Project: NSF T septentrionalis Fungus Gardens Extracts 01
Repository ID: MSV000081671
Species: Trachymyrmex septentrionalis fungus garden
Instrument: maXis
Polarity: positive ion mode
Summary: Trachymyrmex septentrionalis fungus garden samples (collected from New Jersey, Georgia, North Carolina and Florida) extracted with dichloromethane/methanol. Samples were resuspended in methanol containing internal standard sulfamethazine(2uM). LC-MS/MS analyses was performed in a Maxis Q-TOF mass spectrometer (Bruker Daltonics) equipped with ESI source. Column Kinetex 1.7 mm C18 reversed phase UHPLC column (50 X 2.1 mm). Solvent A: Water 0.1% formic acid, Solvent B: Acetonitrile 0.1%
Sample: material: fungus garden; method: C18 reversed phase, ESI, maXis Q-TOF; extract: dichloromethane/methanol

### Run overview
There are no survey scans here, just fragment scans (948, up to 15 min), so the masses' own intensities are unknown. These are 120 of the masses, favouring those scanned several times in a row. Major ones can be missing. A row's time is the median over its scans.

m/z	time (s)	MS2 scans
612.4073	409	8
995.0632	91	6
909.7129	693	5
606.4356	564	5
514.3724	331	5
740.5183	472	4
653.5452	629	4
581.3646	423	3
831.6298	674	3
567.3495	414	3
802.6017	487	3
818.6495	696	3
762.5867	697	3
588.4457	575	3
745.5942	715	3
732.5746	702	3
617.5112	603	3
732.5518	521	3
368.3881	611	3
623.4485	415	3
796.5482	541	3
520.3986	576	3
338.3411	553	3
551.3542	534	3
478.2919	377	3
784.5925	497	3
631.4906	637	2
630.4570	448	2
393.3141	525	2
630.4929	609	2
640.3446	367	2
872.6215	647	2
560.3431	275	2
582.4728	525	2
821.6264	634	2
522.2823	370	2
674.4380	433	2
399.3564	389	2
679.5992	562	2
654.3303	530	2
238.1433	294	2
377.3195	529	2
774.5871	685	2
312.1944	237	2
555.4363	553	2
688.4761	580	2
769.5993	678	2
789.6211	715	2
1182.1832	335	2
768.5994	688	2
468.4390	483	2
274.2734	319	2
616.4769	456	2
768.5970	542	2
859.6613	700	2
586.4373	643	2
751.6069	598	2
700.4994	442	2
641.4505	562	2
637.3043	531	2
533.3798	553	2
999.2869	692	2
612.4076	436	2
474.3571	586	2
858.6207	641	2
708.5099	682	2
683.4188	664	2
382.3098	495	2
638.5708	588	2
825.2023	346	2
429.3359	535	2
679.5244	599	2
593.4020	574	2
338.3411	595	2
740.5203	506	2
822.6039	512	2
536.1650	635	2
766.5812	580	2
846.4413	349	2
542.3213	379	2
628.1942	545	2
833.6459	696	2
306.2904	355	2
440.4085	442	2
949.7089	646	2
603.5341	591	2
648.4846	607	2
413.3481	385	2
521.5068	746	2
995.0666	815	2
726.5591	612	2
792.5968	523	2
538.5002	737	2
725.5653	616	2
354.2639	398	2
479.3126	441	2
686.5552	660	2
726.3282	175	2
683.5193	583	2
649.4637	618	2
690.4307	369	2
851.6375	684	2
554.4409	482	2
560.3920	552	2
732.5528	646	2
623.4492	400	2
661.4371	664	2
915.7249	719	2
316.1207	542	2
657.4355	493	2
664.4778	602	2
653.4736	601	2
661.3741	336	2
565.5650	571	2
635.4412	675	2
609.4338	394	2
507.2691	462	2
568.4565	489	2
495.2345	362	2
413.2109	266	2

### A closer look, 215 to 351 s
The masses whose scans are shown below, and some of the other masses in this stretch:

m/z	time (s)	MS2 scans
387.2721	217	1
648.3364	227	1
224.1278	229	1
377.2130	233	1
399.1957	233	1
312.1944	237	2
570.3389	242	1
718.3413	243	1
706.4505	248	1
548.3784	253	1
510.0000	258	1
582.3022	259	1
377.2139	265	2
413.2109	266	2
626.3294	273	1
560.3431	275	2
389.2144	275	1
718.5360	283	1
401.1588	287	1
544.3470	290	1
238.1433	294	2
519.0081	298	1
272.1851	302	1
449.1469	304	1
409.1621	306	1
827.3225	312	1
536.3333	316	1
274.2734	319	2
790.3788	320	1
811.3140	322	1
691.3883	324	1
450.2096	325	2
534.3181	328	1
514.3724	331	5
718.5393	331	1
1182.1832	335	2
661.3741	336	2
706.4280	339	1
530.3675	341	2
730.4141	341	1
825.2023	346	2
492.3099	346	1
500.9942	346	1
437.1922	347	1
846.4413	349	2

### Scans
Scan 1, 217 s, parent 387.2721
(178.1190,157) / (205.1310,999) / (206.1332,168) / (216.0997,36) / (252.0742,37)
Ion formula probably C20H36N4NaO2+. A better scan would help confirm this. Confidence 0.76.
Peak assignments:
- m/z 205.1310 C10H18N2NaO+ loss of C10H18N2O

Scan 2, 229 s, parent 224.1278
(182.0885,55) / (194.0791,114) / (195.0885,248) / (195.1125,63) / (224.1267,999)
The ion is C12H18NO3+. A better scan would help confirm this. Confidence 0.95.
Peak assignments:
- m/z 195.0885 C10H13NO3+•
- m/z 224.1267 C12H18NO3+ precursor

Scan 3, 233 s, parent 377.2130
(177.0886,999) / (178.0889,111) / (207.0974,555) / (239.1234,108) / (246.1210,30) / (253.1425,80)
C14H28N6O6, [M+H]+: C(O)N(COC)c1nc(N(COC)COC)nc(N(COC)COC)n1 or an isomer (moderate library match).
Peak assignments:
- m/z 177.0886 C7H9N6+
- m/z 207.0974 C7H15N2O5+ loss of C7H14N4O
- m/z 239.1234 C8H19N2O6+ loss of C6H10N4

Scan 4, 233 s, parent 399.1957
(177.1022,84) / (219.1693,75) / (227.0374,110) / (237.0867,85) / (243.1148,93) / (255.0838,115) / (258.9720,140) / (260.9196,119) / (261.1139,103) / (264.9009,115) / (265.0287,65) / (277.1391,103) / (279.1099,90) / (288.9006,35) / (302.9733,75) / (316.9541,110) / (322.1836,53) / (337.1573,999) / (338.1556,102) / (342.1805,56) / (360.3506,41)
Appears at about the same time as scan 3, and the two masses fit one molecule, C14H28N6O6, as [M+H]+ there and [M+Na]+ here. The ion is then C14H28N6NaO6+.

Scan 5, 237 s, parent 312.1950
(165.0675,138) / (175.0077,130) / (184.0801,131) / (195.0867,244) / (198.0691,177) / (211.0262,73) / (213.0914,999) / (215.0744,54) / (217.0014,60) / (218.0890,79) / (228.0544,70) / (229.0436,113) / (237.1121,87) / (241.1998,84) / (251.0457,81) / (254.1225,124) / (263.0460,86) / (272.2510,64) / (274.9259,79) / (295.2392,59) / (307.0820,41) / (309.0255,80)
Ion formula probably C20H26NO2+.

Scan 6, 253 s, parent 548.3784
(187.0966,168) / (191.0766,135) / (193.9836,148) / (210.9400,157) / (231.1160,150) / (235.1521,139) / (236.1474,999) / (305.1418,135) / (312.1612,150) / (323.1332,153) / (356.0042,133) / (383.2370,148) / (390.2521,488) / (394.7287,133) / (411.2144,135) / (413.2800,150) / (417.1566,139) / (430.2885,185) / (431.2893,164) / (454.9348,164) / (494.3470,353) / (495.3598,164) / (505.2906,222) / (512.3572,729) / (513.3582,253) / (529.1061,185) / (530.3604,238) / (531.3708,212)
Ion formula probably C28H54NO9+.

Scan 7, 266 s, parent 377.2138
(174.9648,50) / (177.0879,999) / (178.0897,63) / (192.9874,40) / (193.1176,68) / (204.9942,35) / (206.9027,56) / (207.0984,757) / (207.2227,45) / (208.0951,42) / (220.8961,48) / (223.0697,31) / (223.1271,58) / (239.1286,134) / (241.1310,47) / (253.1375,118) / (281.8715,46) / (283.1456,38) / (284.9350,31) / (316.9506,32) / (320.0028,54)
[M+H]+ of C14H28N6O6; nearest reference COCN(CO)c1nc(N(COC)COC)nc(N(COC)COC)n1, or a close isomer.
Peak assignments:
- m/z 177.0879 C7H9N6+
- m/z 207.0984 C8H11N6O+

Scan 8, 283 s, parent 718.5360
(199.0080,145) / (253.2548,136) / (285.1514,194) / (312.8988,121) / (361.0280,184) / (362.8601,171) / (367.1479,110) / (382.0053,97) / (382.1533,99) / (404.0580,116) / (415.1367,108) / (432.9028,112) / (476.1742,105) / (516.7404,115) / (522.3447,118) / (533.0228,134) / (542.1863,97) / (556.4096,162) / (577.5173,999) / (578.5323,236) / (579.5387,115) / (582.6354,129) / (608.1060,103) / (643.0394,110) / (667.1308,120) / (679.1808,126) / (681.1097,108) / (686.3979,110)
Lipid: PE 34:1 (C39H76NO8P, [M+H]+).
Peak assignments:
- m/z 577.5173 C37H69O4+ loss of C2H8NO4P

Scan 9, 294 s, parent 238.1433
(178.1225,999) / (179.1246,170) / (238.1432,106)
Ion C13H20NO3+, likely [M+H]+ of C13H19NO3; structure open. A better scan would help confirm this. Confidence 0.83.
Peak assignments:
- m/z 178.1225 C11H16NO+ loss of C2H4O2
- m/z 238.1432 C13H20NO3+ precursor

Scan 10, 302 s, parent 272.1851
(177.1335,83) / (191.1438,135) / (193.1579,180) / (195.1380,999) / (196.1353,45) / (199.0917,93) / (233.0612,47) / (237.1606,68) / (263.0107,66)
Ion C14H26NO4+, likely [M+NH4]+ of C14H22O4; structure open. Confidence 0.84.
Peak assignments:
- m/z 191.1438 C13H19O+
- m/z 193.1579 C13H21O+ loss of CH5NO3
- m/z 195.1380 C12H19O2+ loss of C2H7NO2

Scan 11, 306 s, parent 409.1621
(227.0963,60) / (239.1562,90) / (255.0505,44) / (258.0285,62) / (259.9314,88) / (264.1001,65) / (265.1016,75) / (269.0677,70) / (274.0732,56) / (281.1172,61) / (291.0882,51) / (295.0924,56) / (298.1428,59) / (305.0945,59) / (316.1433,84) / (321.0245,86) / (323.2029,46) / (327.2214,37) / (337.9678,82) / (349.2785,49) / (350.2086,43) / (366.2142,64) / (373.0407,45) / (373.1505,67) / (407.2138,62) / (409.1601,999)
Ion formula probably C22H26NaO6+. This ion alone may not settle the call.

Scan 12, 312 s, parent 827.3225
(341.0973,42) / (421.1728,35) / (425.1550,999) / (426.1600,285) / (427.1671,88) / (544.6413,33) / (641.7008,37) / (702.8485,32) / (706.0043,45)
Ion formula probably C44H52NaO14+. Confidence 0.73.

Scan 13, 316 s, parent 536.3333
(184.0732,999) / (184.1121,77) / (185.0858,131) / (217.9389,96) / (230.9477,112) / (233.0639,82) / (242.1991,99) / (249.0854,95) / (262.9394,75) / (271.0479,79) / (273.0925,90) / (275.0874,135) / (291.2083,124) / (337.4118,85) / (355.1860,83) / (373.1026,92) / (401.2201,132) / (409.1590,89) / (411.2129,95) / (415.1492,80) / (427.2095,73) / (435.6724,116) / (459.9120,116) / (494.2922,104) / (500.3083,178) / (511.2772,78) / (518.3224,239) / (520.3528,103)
Ion C26H51NO8P+, likely [M+H]+ of C26H50NO8P; structure open. Confidence 0.70. Class: Glycerophospholipids.
Peak assignments:
- m/z 184.0732 C5H15NO4P+
- m/z 184.1121 C13H14N+
- m/z 291.2083 C15H32O3P+
- m/z 355.1860 C15H32O7P+ loss of C11H19NO
- m/z 411.2129 C18H36O8P+ loss of C8H15N
- m/z 518.3224 C26H49NO7P+ loss of H2O

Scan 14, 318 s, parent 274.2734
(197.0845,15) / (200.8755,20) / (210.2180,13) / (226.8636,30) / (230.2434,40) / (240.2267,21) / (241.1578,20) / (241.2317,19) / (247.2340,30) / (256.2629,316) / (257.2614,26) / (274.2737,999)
The ion is C16H36NO2+. A better scan would help confirm this. Confidence 0.92.
Peak assignments:
- m/z 256.2629 C16H34NO+ loss of H2O
- m/z 274.2737 C16H36NO2+ precursor

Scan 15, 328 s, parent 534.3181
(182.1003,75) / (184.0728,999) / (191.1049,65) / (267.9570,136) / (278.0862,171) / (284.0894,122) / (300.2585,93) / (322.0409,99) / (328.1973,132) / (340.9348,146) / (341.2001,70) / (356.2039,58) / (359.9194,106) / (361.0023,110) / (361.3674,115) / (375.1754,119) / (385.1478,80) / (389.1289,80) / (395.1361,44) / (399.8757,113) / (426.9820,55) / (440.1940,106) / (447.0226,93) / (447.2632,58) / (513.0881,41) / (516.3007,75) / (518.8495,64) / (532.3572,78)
The ion is C26H49NO8P+.

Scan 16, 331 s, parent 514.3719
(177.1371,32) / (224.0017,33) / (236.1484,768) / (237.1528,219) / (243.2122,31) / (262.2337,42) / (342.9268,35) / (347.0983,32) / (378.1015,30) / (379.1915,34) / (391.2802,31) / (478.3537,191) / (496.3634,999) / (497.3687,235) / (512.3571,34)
Ion formula probably C28H52NO7+. A better scan would help confirm this. Confidence 0.70.
Peak assignments:
- m/z 236.1484 C10H22NO5+
- m/z 478.3537 C28H48NO5+ loss of 2 H2O
- m/z 496.3634 C28H50NO6+ loss of H2O

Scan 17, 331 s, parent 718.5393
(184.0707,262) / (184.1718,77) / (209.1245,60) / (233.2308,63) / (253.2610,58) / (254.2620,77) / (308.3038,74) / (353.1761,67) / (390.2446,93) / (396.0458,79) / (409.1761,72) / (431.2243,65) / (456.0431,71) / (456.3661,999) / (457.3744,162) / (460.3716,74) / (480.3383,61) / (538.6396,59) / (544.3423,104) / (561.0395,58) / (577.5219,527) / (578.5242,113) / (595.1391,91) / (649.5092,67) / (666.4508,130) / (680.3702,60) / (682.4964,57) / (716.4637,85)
Ion formula probably C39H77NO8P+. Confidence 0.74. Class: Glycerophospholipids.
Peak assignments:
- m/z 456.3661 C26H50NO5+

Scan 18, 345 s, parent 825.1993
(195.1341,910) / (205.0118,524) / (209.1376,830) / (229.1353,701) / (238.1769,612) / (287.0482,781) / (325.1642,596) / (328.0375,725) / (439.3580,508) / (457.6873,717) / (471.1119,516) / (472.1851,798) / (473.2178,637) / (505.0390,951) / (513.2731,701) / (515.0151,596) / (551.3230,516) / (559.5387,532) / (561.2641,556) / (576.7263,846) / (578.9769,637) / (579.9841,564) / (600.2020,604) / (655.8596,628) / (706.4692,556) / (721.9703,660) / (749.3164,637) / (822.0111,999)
Ion formula probably C43H37O17+. A better scan would help confirm this. Some main peaks are unassigned, so the spectrum may be mixed.

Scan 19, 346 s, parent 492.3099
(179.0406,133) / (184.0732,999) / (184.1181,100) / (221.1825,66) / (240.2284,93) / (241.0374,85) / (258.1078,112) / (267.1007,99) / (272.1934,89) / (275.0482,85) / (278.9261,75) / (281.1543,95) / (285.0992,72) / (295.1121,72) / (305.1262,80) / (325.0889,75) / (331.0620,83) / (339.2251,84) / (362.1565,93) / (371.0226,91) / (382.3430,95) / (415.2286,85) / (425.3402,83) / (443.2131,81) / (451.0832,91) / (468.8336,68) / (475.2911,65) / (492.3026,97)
A weak lead: LPC 16:2, C24H46NO7P, [M+H]+. A better scan would help confirm this. Confidence 0.65.
Peak assignments:
- m/z 184.0732 C5H15NO4P+
- m/z 492.3026 C24H47NO7P+ precursor

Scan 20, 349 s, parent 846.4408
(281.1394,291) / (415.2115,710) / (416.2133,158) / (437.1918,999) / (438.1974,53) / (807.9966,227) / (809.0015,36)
Ion formula probably C48H64NO12+. This ion alone may not settle the call.

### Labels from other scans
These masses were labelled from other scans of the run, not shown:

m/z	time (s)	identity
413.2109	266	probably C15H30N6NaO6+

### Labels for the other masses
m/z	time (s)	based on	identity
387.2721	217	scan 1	tentatively C20H36N4NaO2+
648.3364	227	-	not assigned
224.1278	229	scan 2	probably C12H18NO3+
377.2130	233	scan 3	tentatively COCN(CO)c1nc(N(COC)COC)nc(N(COC)COC)n1 or an isomer, C14H28N6O6 [M+H]+, usually a lab contaminant
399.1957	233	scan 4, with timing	probably [M+Na]+ of the molecule that gives 377.2130 (tentatively COCN(CO)c1nc(N(COC)COC)nc(N(COC)COC)n1 or an isomer), usually a lab contaminant
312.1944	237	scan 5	tentatively C20H26NO2+
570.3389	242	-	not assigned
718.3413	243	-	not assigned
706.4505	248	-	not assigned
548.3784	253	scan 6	tentatively C28H54NO9+
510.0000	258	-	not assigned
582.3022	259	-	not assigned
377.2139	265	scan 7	tentatively COCN(CO)c1nc(N(COC)COC)nc(N(COC)COC)n1 or an isomer, C14H28N6O6 [M+H]+, usually a lab contaminant
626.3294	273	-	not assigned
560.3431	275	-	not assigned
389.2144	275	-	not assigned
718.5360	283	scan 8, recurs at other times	PE 34:1, C39H76NO8P [M+H]+ (perhaps background, or a peak's tail)
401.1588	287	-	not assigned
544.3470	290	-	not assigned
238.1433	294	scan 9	probably C13H19NO3 [M+H]+
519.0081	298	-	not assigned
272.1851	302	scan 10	probably C14H22O4 [M+NH4]+
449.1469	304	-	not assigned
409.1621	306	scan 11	tentatively C22H26NaO6+
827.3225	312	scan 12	tentatively C44H52NaO14+
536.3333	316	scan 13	probably C26H50NO8P [M+H]+
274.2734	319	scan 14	probably C16H36NO2+
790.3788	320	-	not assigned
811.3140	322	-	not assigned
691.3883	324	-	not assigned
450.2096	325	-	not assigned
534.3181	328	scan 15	probably C26H49NO8P+
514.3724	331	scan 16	tentatively C28H52NO7+
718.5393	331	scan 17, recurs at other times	tentatively C39H77NO8P+ (perhaps background, or a peak's tail)
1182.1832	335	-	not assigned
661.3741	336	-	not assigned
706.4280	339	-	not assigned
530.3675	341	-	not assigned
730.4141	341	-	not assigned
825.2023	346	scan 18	tentatively C43H37O17+ (the spectrum may be mixed)
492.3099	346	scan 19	tentatively LPC 16:2, C24H46NO7P [M+H]+
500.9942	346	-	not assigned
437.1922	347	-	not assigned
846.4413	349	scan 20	tentatively C48H64NO12+

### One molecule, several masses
- At 233 s, 2 masses probably come from one molecule, tentatively COCN(CO)c1nc(N(COC)COC)nc(N(COC)COC)n1 or an isomer (C14H28N6O6), usually a lab contaminant: 377.2130 [M+H]+ and 399.1957 [M+Na]+.